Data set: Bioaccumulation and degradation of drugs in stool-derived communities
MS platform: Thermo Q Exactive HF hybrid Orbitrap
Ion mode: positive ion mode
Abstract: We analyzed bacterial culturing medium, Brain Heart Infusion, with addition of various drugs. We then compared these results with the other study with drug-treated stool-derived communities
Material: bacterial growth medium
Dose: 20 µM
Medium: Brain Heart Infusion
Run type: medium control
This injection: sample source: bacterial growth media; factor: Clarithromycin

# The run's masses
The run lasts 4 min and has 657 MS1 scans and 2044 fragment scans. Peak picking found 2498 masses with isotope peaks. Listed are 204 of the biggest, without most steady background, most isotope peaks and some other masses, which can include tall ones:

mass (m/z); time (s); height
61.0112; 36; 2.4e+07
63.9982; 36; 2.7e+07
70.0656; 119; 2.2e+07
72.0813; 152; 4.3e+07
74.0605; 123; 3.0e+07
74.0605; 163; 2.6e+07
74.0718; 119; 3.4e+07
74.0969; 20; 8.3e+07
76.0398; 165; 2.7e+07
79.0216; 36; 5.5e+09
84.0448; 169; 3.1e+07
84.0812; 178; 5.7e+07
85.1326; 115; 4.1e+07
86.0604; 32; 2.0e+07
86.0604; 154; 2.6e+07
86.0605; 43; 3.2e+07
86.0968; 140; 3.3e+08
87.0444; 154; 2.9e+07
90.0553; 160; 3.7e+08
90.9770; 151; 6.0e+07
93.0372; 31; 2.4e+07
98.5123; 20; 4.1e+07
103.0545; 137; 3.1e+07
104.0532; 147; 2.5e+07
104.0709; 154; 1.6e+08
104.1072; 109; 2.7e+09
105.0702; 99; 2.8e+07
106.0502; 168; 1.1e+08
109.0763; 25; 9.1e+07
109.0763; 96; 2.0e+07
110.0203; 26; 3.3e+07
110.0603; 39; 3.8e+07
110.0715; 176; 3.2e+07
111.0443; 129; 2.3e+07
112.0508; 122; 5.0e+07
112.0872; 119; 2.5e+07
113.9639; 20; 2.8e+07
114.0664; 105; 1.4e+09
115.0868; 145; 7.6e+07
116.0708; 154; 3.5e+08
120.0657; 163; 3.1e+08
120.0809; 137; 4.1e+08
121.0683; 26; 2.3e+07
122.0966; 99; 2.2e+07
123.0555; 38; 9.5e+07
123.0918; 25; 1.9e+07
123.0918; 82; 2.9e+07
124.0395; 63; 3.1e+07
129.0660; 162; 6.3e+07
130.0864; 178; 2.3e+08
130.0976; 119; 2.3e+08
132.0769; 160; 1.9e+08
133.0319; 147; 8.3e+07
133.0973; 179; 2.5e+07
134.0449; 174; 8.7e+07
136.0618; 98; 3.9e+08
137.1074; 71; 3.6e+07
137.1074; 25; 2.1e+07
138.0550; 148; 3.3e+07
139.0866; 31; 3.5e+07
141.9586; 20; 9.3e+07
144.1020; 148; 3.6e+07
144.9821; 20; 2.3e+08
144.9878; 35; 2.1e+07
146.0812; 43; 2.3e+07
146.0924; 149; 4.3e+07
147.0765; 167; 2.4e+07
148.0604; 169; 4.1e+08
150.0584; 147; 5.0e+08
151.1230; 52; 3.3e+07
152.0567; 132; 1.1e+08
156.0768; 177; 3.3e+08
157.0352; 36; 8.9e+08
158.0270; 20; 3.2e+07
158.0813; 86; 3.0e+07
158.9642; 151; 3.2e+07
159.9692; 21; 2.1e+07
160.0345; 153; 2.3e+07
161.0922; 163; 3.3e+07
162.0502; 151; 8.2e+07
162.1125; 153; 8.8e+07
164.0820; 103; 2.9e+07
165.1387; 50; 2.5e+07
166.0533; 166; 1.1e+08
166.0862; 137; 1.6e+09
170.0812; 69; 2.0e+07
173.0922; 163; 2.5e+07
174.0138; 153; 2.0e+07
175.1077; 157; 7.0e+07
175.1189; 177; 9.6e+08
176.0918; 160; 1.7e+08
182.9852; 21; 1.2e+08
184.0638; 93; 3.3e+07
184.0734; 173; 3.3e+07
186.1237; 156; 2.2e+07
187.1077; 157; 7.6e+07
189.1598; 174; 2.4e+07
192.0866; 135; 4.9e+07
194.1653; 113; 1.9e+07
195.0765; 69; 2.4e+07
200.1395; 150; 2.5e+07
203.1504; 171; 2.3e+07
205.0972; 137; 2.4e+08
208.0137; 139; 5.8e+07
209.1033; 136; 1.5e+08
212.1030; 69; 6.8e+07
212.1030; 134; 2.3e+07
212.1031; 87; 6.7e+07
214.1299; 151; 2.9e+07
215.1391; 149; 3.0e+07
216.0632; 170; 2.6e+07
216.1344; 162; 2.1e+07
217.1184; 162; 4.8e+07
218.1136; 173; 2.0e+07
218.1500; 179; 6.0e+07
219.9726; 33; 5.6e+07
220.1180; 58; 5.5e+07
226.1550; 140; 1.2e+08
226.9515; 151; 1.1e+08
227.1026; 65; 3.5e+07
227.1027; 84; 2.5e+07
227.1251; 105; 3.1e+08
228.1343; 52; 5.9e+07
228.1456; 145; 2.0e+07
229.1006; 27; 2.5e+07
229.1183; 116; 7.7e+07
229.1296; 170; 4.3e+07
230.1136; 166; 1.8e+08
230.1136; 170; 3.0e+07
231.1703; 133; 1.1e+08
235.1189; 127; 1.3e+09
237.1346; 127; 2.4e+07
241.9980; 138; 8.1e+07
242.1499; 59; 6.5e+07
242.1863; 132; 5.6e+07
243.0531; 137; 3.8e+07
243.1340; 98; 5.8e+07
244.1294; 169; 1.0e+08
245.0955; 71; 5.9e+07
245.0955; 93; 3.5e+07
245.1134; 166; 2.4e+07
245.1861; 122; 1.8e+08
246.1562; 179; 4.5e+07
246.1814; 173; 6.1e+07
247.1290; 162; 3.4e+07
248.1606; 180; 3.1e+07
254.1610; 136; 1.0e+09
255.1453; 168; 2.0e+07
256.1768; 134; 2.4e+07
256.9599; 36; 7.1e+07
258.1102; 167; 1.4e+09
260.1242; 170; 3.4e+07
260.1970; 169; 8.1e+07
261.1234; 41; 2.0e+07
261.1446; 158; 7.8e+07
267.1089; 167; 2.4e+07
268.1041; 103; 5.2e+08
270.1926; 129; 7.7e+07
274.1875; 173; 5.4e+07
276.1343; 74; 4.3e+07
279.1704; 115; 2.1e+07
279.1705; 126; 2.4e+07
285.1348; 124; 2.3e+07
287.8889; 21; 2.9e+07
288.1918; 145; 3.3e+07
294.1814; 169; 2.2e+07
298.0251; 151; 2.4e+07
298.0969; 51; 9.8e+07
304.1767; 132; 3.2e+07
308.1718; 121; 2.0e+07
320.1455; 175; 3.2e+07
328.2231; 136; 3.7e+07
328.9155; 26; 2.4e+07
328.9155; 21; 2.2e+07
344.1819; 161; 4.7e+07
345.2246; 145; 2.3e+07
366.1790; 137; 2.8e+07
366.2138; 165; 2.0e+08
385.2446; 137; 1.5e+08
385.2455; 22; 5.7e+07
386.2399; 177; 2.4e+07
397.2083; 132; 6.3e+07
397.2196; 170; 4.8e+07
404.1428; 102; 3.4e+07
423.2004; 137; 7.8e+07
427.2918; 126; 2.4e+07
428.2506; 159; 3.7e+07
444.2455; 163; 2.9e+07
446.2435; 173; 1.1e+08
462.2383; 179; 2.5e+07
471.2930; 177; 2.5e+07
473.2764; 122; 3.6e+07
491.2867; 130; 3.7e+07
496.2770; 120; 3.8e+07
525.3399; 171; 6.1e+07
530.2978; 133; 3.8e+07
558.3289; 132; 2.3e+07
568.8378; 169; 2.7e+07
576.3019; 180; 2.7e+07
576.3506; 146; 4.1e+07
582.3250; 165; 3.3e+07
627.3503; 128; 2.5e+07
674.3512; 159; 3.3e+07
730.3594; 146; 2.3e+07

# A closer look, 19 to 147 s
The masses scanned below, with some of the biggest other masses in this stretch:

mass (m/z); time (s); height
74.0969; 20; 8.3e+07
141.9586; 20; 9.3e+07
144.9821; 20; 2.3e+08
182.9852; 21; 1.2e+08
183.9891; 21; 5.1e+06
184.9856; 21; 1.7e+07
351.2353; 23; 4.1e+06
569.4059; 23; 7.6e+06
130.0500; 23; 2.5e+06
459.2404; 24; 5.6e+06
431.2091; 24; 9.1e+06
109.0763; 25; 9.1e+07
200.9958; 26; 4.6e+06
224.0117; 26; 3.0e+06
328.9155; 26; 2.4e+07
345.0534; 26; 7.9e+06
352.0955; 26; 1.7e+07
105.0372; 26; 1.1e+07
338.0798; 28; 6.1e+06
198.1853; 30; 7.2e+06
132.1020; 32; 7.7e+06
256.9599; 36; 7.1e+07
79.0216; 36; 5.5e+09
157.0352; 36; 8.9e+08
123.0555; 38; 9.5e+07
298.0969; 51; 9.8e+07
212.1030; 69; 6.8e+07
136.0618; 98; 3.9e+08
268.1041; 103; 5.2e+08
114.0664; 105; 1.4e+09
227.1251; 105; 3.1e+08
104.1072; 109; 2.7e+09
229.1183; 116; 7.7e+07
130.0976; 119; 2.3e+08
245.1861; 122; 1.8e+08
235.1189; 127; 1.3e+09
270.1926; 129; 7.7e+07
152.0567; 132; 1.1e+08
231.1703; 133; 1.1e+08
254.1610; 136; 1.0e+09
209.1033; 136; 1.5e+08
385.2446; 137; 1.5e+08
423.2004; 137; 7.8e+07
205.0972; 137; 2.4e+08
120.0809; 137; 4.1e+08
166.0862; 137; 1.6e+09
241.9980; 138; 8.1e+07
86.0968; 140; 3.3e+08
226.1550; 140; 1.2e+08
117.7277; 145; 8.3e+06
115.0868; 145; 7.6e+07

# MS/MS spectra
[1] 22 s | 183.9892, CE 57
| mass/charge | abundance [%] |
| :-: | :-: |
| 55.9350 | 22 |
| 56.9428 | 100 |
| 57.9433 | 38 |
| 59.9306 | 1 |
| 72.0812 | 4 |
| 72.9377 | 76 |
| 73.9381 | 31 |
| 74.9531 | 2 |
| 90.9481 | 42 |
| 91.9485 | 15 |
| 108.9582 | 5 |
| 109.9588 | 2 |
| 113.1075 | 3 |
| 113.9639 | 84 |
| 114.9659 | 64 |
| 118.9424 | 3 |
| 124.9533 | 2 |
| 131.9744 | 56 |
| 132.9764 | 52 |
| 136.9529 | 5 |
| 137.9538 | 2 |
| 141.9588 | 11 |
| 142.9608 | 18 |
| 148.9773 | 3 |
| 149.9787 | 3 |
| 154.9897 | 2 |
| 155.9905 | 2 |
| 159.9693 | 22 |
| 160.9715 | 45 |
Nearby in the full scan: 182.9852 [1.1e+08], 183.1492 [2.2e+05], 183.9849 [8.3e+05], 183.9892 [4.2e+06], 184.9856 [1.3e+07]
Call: Likely inorganic or metal-containing ion. (p = 0.80)

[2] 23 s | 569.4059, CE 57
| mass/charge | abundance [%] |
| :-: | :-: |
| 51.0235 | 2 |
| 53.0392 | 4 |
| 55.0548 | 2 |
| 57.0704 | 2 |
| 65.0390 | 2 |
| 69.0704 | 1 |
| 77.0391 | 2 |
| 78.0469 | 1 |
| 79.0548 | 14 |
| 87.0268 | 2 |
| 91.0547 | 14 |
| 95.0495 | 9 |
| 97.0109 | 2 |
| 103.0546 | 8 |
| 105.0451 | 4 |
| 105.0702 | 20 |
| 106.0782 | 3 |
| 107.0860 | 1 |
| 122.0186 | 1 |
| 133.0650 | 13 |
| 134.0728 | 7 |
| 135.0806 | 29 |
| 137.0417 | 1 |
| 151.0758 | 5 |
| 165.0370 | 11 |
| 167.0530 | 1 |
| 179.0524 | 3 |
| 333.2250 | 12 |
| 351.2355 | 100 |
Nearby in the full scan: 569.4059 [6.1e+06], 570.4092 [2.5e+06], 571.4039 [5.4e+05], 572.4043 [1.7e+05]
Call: Best ion formula, uncertain: C33H61O3S2+. (p = 0.60).
Annotated peaks: 79.0548: C6H7+ | 91.0547: C7H7+ | 95.0495: C6H7O+ | 103.0546: C8H7+ | 105.0702: C8H9+ | 133.0650: C9H9O+ | 135.0806: C9H11O+ | 151.0758: C9H11O2+ | 165.0370: C9H9OS+ | 333.2250: C21H33OS+ | 351.2355: C21H35O2S+
Ranked candidates for C33H60O3S2 [M+H]+: 16% 2,4-bis(dodecylsulfinylmethyl)-6-methylphenol, CCCCCCCCCCCCS(=O)Cc1cc(C)c(O)c(CS(=O)CCCCCCCCCCCC)c1 | 3% Cc1cc(CSCCCCCCCCCCCCO)cc(CSCCCCCCCCCCCCO)c1O (in silico) | 81% not listed

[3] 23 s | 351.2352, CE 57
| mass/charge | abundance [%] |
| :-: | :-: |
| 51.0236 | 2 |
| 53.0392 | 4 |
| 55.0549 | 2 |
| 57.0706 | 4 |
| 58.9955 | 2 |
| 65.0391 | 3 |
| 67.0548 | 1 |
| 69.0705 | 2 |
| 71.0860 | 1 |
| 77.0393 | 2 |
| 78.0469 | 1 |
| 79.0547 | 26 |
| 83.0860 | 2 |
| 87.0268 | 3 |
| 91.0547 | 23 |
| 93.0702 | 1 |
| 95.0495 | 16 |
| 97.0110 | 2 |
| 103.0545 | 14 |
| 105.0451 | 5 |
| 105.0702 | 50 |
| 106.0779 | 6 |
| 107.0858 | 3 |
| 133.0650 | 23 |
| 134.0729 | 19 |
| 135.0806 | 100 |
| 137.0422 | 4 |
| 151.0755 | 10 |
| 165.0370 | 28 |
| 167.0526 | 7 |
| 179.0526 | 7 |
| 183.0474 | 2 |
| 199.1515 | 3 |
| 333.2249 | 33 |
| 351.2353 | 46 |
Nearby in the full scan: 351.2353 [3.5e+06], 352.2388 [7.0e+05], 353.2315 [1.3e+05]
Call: Comes out with scan 2, whose fragments include this mass, so it may be a piece formed before the scan. From this scan alone: Best ion formula, uncertain: C21H35O2S+. (p = 0.52).
Annotated peaks: 53.0392: C4H5+ | 57.0706: C4H9+ | 79.0547: C6H7+ | 91.0547: C7H7+ | 95.0495: C6H7O+ | 103.0545: C8H7+ | 105.0702: C8H9+ | 133.0650: C9H9O+ | 134.0729: C9H10O+• | 135.0806: C9H11O+ | 151.0755: C9H11O2+ | 165.0370: C9H9OS+ | 167.0526: C9H11OS+ | 179.0526: C10H11OS+ | 333.2249: C21H33OS+ | 351.2353: C21H35O2S+ precursor

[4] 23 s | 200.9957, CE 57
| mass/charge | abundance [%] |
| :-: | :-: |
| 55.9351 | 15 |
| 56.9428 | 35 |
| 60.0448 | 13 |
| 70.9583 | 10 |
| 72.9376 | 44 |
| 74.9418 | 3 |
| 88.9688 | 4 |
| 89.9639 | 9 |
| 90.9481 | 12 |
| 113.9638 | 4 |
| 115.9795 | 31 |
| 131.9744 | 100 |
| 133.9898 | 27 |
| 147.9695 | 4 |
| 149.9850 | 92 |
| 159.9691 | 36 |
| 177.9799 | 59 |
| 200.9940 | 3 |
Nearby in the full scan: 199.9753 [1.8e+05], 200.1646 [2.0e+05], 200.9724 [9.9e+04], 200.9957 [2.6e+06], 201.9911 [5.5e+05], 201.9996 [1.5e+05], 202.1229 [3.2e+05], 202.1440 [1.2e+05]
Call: Likely inorganic or metal-containing ion. (p = 0.80)

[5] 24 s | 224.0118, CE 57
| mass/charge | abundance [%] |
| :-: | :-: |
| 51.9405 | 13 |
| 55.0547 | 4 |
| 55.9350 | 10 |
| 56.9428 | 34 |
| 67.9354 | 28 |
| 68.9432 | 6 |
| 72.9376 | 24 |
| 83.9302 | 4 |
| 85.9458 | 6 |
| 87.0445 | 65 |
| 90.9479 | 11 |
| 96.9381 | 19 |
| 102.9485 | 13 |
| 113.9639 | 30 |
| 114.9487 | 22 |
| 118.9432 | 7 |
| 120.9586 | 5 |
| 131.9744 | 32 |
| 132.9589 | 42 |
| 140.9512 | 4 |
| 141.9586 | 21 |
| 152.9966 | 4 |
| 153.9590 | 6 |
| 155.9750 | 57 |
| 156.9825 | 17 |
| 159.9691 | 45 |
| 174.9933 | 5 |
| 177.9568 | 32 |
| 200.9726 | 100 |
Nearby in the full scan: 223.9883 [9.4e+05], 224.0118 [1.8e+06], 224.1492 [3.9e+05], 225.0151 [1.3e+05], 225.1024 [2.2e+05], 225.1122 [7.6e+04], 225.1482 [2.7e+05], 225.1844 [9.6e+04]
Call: Likely inorganic or metal-containing ion. (p = 0.80)

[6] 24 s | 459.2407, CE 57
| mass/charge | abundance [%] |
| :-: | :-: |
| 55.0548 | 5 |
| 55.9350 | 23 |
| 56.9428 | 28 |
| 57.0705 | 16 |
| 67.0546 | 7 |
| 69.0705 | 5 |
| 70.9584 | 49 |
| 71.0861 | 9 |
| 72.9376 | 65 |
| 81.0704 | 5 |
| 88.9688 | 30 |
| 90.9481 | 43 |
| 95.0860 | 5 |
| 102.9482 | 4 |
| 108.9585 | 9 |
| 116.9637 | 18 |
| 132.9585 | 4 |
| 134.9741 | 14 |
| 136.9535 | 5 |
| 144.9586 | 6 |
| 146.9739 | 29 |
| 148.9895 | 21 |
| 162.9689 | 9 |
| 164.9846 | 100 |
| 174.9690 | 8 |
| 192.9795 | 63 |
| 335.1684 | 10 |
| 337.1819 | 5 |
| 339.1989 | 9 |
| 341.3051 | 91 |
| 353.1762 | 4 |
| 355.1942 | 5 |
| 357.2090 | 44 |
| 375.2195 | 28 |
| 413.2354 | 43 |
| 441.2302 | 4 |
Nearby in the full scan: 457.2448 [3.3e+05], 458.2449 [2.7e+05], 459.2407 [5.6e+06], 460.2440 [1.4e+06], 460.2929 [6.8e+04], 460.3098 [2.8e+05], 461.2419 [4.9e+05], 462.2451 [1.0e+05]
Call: Precursor loses CH2O2 to 413.2354. Small ions: 95.0860 C7H11+, 81.0704 C6H9+, 71.0861 C5H11+, 67.0546 C5H7+, 57.0705 C4H9+. No formula scored well. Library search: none.

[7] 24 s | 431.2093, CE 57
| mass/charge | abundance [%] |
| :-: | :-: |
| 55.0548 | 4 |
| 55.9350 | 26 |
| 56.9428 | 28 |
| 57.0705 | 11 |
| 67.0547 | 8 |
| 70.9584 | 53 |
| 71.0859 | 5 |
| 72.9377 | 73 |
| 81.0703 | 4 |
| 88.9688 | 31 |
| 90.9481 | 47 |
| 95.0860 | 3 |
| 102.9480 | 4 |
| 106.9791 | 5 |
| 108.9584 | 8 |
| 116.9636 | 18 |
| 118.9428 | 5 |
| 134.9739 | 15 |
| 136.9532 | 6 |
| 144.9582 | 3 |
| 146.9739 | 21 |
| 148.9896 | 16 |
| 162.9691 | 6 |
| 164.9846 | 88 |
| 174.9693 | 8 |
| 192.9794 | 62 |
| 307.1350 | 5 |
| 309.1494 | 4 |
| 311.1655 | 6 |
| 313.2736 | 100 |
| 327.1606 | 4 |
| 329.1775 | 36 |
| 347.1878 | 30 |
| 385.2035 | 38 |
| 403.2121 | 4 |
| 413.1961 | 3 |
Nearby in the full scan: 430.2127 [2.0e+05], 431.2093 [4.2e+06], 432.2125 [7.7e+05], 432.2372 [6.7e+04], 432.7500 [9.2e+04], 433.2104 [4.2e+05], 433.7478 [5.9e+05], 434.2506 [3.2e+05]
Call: Precursor loses CH2O2 to 385.2035. Small ions: 71.0859 C5H11+, 67.0547 C5H7+, 57.0705 C4H9+. No formula scored well. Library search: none.

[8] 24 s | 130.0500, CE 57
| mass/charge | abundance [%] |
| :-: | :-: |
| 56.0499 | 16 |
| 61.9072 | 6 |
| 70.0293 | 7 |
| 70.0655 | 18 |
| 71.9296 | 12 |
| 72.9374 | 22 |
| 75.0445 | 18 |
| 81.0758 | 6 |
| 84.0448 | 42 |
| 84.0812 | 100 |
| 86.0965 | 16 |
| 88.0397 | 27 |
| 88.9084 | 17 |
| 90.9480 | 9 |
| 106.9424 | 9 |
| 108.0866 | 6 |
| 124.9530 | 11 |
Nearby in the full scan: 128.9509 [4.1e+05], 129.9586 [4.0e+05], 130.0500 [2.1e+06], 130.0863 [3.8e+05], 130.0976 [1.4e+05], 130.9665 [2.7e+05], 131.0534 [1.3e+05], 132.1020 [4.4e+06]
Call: Best ion formula, uncertain: C5H8NO3+. Some main peaks are unassigned, so the spectrum may be mixed.

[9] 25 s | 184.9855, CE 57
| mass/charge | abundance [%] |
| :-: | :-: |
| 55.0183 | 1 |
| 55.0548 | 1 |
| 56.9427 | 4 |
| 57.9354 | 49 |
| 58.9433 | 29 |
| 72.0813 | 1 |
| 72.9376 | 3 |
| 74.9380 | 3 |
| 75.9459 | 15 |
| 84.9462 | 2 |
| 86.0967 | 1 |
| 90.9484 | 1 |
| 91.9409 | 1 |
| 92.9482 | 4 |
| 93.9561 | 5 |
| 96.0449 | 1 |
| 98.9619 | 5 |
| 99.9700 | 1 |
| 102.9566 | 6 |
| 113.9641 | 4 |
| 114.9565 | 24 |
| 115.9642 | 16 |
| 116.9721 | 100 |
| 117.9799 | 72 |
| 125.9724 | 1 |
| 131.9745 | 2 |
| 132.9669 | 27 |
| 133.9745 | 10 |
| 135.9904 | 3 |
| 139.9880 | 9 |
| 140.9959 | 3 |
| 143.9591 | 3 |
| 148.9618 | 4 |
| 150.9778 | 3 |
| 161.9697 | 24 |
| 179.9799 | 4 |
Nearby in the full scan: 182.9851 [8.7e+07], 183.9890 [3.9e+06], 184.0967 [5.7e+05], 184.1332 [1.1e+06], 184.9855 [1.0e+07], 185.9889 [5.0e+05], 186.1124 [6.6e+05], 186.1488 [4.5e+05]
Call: Likely inorganic or metal-containing ion. (p = 0.80)

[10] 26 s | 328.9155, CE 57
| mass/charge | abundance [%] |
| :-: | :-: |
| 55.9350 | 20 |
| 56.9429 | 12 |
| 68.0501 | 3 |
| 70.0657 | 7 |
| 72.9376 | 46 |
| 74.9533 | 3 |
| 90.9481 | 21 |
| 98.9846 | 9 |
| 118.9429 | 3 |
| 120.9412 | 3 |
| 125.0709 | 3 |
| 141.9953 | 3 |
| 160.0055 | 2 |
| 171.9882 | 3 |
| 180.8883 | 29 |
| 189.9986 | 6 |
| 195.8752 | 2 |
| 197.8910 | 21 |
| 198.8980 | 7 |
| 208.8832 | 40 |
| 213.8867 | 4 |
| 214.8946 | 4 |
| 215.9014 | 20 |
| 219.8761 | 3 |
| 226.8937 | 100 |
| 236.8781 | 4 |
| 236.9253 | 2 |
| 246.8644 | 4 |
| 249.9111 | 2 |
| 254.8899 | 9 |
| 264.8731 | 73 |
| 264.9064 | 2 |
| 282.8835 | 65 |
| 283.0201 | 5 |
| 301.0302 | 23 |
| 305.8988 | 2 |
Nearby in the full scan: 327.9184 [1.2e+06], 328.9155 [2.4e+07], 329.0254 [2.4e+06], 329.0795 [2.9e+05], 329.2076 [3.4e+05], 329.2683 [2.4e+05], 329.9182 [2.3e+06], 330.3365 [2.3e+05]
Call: Likely inorganic or metal-containing ion. (p = 0.80)

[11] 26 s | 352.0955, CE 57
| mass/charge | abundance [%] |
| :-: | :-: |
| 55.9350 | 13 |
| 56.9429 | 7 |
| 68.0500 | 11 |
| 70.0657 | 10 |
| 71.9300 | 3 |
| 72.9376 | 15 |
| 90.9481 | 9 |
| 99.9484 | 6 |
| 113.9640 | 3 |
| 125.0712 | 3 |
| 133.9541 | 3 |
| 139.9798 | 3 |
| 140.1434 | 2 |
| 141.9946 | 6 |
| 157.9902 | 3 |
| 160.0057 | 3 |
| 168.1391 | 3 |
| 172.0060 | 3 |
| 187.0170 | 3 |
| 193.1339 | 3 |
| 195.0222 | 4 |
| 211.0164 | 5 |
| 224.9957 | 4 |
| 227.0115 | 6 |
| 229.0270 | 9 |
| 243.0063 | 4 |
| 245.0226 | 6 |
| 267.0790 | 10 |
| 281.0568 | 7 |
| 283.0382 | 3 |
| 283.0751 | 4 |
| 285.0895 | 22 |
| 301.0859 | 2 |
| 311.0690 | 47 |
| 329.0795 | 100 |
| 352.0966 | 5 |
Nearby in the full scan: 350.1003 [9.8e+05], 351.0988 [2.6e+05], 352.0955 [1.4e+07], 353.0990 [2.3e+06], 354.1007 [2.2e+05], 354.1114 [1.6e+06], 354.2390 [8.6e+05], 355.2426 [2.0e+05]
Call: Likely iron adduct ion: FeC14H22N3O4+. (p = 0.87)

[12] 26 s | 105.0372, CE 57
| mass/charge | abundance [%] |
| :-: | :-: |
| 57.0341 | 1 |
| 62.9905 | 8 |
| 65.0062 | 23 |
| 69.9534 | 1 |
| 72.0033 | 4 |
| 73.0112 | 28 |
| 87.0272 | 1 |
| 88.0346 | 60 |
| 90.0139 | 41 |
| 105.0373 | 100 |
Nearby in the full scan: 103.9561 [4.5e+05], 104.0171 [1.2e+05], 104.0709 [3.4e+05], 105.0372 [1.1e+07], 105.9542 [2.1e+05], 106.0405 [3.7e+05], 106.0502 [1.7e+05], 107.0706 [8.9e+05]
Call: Likely formula C4H8OS ([M+H]+, ion C4H9OS+). (p = 0.90).
Annotated peaks: 62.9905: CH3OS+ | 65.0062: CH5OS+ | 73.0112: C3H5S+ | 105.0373: C4H9OS+ precursor

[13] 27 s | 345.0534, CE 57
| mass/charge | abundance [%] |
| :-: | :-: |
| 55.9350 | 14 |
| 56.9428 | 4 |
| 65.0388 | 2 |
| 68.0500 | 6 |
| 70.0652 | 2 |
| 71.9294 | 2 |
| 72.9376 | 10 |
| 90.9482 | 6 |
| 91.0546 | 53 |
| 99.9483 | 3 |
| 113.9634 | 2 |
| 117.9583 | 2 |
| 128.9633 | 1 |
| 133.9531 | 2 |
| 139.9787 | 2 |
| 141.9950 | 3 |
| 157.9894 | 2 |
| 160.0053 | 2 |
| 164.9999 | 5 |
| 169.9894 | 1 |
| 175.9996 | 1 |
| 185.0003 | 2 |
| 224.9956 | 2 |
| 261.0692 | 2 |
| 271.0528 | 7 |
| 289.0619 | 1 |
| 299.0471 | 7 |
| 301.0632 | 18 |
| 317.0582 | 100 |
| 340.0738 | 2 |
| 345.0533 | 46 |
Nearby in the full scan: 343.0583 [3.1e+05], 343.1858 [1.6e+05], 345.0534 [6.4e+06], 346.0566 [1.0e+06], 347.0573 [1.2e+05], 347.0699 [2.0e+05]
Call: Precursor loses CO to 317.0582, CO2 to 301.0632. Small ions: 91.0546 C7H7+, 68.0500 C4H6N+. Possible markers: 91.0546 (benzyl or tropylium). No formula scored well. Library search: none.

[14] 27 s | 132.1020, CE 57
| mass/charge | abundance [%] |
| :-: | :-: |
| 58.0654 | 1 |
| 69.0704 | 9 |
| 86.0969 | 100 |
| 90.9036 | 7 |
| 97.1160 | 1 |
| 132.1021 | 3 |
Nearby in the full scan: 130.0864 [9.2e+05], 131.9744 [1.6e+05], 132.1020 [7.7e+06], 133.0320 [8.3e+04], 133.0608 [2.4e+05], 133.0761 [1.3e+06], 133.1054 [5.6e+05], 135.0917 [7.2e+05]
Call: Likely formula C6H13NO2 ([M+H]+, ion C6H14NO2+). (p = 0.85). Class: Carboxylic acids and derivatives.
Annotated peaks: 69.0704: C5H9+ | 86.0969: C5H12N+ | 132.1021: C6H14NO2+ precursor
Ranked candidates for C6H13NO2 [M+H]+: 14% Leucine, CC(C)CC(N)C(=O)O | 6% Isoleucine, CCC(C)C(N)C(=O)O | 4% Norleucine, CCCCC(N)C(=O)O | 76% not listed

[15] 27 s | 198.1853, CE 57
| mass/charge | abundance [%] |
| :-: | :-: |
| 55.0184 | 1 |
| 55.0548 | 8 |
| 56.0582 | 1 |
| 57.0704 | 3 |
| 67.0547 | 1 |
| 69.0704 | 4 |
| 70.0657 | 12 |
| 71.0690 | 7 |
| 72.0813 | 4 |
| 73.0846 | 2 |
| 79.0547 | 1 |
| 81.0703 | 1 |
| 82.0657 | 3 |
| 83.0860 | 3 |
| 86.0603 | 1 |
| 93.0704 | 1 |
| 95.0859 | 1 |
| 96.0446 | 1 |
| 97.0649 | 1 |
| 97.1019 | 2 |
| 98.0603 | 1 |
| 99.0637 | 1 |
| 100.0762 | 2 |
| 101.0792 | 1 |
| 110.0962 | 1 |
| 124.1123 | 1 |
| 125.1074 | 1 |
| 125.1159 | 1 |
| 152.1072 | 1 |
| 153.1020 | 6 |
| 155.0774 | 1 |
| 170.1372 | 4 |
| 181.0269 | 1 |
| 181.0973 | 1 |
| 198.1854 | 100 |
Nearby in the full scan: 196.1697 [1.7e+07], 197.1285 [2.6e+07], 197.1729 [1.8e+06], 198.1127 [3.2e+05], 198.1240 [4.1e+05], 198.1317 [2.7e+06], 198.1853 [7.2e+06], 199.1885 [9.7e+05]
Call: [M+H]+ of C12H23NO; best candidate, uncertain: Azacyclotridecan-2-one, O=C1CCCCCCCCCCCN1. (p = 0.60).
Annotated peaks: 55.0184: C3H3O+ | 55.0548: C4H7+ | 57.0704: C4H9+ | 67.0547: C5H7+ | 69.0704: C5H9+ | 70.0657: C4H8N+ | 72.0813: C4H10N+ | 79.0547: C6H7+ | 81.0703: C6H9+ | 82.0657: C5H8N+ | 83.0860: C6H11+ | 86.0603: C4H8NO+ | 93.0704: C7H9+ | 95.0859: C7H11+ | 97.0649: C6H9O+ | 97.1019: C7H13+ | 98.0603: C5H8NO+ | 100.0762: C5H10NO+ | 110.0962: C7H12N+ | 124.1123: C8H14N+ | 198.1854: C12H24NO+ precursor
Ranked candidates: 60% Azacyclotridecan-2-one, O=C1CCCCCCCCCCCN1 as [M+H]+ | 3% 5-aminododecanoic acid, CCCCCCCC(N)CCCC(=O)O as [M+H-H2O]+ | 37% not listed

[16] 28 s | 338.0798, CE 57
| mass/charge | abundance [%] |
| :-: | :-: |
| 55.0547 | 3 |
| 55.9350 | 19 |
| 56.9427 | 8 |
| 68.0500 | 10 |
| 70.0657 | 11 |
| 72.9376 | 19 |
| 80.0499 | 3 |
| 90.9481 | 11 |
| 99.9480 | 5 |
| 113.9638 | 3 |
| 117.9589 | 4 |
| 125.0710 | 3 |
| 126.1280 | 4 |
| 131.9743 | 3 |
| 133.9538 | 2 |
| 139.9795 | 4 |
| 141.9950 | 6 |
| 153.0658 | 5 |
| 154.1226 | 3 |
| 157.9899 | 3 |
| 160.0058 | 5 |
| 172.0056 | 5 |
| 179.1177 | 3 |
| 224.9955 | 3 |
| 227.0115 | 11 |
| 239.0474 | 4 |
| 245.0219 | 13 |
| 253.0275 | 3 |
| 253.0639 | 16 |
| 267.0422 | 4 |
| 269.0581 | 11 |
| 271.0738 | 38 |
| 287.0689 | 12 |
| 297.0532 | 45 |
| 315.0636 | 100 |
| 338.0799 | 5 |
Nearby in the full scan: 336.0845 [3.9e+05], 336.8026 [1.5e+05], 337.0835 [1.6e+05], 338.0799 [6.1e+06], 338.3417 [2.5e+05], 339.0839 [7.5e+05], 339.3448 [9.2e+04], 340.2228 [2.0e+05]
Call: Likely iron adduct ion: FeC13H20N3O4+. (p = 0.77)

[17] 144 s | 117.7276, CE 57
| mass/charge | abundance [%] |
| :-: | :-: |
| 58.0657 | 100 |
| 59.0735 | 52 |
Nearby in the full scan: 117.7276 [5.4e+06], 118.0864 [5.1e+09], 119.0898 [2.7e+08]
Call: Likely multiply charged ion. Another ion of the same compound would help confirm this. (p = 0.90) The spectrum may be mixed.

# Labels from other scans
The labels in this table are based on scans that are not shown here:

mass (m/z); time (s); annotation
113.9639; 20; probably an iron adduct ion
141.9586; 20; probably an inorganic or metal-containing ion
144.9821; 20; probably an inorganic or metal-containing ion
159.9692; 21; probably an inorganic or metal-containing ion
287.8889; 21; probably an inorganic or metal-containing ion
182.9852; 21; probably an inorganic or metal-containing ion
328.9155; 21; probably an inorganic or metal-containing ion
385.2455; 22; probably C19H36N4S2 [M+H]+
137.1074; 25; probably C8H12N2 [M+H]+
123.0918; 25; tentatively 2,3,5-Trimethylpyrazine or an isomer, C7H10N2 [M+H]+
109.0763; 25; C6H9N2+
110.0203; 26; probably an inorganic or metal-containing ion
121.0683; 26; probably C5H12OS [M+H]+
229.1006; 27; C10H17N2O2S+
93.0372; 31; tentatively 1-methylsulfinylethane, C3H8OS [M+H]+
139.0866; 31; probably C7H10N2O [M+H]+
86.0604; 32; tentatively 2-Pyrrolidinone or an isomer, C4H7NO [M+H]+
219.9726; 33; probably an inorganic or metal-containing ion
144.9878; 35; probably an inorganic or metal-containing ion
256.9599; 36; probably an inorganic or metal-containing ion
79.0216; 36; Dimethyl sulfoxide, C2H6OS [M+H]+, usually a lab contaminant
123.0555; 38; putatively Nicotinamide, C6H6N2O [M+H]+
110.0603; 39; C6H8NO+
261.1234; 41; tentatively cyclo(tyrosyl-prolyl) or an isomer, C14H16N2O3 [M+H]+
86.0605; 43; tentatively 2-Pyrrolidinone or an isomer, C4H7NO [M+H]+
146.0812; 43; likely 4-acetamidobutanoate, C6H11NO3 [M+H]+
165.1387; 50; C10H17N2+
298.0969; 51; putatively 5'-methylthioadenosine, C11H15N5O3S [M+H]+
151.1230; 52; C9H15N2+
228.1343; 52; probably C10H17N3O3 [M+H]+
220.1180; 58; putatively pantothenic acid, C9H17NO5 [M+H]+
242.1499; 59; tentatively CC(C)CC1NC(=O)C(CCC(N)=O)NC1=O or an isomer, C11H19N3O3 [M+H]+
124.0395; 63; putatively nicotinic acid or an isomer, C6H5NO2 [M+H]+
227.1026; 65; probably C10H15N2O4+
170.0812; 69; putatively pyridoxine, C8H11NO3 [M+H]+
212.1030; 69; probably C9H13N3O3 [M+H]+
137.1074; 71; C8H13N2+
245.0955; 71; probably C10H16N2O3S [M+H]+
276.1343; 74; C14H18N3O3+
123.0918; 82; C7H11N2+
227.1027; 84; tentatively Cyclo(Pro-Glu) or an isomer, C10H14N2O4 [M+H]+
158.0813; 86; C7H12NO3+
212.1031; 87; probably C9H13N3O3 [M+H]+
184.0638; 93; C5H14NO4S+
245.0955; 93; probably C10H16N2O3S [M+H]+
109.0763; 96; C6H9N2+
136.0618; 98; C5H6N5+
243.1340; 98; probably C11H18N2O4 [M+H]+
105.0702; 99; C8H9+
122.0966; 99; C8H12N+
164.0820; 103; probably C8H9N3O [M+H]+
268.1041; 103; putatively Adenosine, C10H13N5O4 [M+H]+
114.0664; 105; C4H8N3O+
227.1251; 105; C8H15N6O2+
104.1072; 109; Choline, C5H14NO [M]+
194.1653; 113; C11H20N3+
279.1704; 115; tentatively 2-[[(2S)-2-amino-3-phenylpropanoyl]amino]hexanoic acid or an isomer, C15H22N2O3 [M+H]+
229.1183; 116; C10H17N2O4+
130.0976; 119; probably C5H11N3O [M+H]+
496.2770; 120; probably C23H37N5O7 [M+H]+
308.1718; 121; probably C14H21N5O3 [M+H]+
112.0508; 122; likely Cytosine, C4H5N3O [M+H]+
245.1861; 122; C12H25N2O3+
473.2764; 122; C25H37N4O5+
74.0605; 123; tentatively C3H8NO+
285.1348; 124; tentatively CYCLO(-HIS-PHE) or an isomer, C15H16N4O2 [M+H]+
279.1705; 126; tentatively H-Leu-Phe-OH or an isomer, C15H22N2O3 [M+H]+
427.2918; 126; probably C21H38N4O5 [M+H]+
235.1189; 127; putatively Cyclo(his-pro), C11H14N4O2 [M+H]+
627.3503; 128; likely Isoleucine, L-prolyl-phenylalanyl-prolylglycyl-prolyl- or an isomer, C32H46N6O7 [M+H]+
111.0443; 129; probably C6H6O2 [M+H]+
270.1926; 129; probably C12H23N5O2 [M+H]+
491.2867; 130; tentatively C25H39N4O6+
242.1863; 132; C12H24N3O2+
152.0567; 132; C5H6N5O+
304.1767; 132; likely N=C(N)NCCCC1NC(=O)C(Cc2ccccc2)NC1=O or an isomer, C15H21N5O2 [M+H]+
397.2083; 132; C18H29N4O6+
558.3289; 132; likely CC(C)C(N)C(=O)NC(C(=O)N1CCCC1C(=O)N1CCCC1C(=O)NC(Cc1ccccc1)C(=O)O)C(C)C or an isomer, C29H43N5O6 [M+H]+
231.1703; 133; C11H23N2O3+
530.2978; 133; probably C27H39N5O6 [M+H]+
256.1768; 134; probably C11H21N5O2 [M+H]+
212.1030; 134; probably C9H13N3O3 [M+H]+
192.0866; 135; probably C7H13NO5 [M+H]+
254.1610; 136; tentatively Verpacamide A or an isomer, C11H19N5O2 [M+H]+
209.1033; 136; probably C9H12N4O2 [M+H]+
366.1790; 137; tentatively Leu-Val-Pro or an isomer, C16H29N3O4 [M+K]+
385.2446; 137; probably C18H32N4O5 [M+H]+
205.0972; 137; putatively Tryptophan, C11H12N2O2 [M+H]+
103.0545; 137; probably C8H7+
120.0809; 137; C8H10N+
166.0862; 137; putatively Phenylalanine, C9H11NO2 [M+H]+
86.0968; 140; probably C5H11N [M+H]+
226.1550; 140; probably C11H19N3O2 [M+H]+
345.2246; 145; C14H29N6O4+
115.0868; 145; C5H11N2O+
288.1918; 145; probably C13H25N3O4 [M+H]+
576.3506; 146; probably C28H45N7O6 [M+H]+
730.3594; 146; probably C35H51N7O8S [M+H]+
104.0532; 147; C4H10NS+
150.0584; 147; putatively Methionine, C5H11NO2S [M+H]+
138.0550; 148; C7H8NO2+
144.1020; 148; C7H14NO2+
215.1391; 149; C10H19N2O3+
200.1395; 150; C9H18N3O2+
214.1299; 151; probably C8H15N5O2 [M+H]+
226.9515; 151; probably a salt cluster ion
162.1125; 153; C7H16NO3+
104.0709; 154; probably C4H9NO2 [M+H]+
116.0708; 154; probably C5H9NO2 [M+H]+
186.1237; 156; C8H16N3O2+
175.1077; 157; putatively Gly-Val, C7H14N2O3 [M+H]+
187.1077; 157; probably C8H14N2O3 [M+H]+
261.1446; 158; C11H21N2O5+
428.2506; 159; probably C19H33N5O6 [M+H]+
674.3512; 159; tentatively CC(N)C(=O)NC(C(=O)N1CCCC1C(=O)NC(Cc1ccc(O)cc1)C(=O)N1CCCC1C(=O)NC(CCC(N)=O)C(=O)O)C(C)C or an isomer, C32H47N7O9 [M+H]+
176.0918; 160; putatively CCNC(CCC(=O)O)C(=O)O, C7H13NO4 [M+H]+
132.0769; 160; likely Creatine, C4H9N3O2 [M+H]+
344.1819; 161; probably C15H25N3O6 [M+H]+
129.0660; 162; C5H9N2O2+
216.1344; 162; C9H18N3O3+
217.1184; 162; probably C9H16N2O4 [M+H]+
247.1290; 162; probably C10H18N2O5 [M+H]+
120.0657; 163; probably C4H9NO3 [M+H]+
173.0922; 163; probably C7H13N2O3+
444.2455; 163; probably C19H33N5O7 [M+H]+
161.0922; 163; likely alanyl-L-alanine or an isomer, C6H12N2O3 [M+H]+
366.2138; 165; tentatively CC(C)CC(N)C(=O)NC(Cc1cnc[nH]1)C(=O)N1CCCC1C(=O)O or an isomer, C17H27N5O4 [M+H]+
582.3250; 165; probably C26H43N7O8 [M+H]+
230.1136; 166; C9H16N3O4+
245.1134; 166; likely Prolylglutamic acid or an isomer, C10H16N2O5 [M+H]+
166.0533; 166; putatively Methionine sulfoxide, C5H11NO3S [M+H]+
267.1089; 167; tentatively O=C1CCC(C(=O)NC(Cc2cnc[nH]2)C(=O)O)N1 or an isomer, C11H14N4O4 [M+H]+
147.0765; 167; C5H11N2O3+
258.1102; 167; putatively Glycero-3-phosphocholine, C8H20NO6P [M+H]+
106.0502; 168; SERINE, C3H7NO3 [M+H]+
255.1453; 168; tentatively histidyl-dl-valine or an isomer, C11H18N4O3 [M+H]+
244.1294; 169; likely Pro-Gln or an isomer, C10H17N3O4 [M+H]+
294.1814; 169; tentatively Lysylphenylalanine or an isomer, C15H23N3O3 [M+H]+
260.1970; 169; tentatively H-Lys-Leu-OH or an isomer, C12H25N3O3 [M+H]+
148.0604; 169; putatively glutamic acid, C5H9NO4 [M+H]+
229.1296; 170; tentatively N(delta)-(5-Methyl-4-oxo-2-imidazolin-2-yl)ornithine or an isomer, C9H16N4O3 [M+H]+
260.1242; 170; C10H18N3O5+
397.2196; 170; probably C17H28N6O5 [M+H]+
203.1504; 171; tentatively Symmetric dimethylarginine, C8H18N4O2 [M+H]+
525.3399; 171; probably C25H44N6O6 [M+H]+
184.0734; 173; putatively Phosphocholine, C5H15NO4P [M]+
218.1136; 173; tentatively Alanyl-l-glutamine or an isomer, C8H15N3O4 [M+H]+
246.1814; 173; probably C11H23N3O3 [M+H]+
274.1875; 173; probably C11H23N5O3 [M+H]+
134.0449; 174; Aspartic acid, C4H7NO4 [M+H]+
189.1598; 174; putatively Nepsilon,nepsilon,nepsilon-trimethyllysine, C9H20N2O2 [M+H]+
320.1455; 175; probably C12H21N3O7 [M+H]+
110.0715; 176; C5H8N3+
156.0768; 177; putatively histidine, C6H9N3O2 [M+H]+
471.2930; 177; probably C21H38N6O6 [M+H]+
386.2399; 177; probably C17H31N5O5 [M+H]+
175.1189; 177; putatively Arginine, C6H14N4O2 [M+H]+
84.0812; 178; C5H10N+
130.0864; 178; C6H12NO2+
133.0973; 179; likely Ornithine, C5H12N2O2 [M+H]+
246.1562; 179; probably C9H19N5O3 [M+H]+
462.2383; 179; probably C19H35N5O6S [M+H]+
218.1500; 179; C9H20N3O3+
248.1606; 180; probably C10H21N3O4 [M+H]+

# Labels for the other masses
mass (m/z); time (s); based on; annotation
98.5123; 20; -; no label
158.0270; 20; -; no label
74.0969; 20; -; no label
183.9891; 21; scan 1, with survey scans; probably an isotope peak of 182.9852
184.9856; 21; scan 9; probably an inorganic or metal-containing ion
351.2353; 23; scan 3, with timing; C21H35O2S+, probably an in-source fragment of the molecule that gives 569.4059 (tentatively C33H61O3S2+)
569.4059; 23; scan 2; tentatively C33H61O3S2+
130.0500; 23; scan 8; tentatively C5H8NO3+ (the spectrum may be mixed)
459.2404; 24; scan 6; no label
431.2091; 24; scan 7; no label
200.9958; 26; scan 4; probably an inorganic or metal-containing ion
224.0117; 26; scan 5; probably an inorganic or metal-containing ion
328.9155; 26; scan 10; probably an inorganic or metal-containing ion
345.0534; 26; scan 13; no label
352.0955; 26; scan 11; probably an iron adduct ion
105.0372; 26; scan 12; probably C4H8OS [M+H]+
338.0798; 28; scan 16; probably an iron adduct ion
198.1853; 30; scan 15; tentatively Azacyclotridecan-2-one, C12H23NO [M+H]+, usually a lab contaminant
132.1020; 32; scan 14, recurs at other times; probably C6H13NO2 [M+H]+ (perhaps background, or a peak's tail)
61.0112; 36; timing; probably [M+H-H2O]+ of the molecule that gives 79.0216 (Dimethyl sulfoxide), usually a lab contaminant
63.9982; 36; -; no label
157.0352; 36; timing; probably [2M+H]+ of the molecule that gives 79.0216 (Dimethyl sulfoxide), usually a lab contaminant
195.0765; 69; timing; probably [M+H-NH3]+ of the molecule that gives 212.1030 (C9H13N3O3)
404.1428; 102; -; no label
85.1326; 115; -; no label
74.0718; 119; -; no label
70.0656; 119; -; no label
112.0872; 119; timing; probably [M+H-H2O]+ of the molecule that gives 130.0976 (C5H11N3O)
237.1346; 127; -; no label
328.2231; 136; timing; probably [M+H]+ of the molecule that gives 366.1790 (tentatively Leu-Val-Pro or an isomer)
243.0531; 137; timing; probably [M+K]+ of the molecule that gives 205.0972 (putatively Tryptophan)
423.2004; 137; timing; probably [M+K]+ of the molecule that gives 385.2446 (C18H32N4O5)
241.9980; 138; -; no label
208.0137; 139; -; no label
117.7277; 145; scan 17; probably a multiply charged ion
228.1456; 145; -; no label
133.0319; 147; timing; probably [M+H-NH3]+ of the molecule that gives 150.0584 (putatively Methionine)
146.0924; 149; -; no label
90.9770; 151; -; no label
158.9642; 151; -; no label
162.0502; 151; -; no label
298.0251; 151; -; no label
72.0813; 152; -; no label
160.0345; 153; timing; probably [M+2Na-H]+ of the molecule that gives 116.0708 (C5H9NO2)
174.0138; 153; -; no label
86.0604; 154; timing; probably [M+H-H2O]+ of the molecule that gives 104.0709 (C4H9NO2)
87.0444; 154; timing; probably [M+H-NH3]+ of the molecule that gives 104.0709 (C4H9NO2)
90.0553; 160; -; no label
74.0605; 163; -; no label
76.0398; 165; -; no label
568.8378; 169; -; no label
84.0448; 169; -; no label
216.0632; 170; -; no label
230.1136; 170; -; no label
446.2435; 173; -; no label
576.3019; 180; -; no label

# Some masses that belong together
- At 36 s, 3 masses probably come from one molecule, Dimethyl sulfoxide (C2H6OS), usually a lab contaminant: 79.0216 [M+H]+, 61.0112 [M+H-H2O]+ and 157.0352 [2M+H]+.
- At 69 s, 2 masses probably come from one molecule, C9H13N3O3: 212.1030 [M+H]+ and 195.0765 [M+H-NH3]+.
- At 119 s, 2 masses probably come from one molecule, C5H11N3O: 130.0976 [M+H]+ and 112.0872 [M+H-H2O]+.
- At 137 s, 2 masses probably come from one molecule, tentatively Leu-Val-Pro or an isomer (C16H29N3O4): 366.1790 [M+K]+ and 328.2231 [M+H]+.
- At 137 s, 2 masses probably come from one molecule, C18H32N4O5: 385.2446 [M+H]+ and 423.2004 [M+K]+.
- At 137 s, 2 masses probably come from one molecule, putatively Tryptophan (C11H12N2O2): 205.0972 [M+H]+ and 243.0531 [M+K]+.
- At 147 s, 2 masses probably come from one molecule, putatively Methionine (C5H11NO2S): 150.0584 [M+H]+ and 133.0319 [M+H-NH3]+.
- At 154 s, 2 masses probably come from one molecule, C5H9NO2: 116.0708 [M+H]+ and 160.0345 [M+2Na-H]+.
- At 154 s, 3 masses probably come from one molecule, C4H9NO2: 104.0709 [M+H]+, 86.0604 [M+H-H2O]+ and 87.0444 [M+H-NH3]+.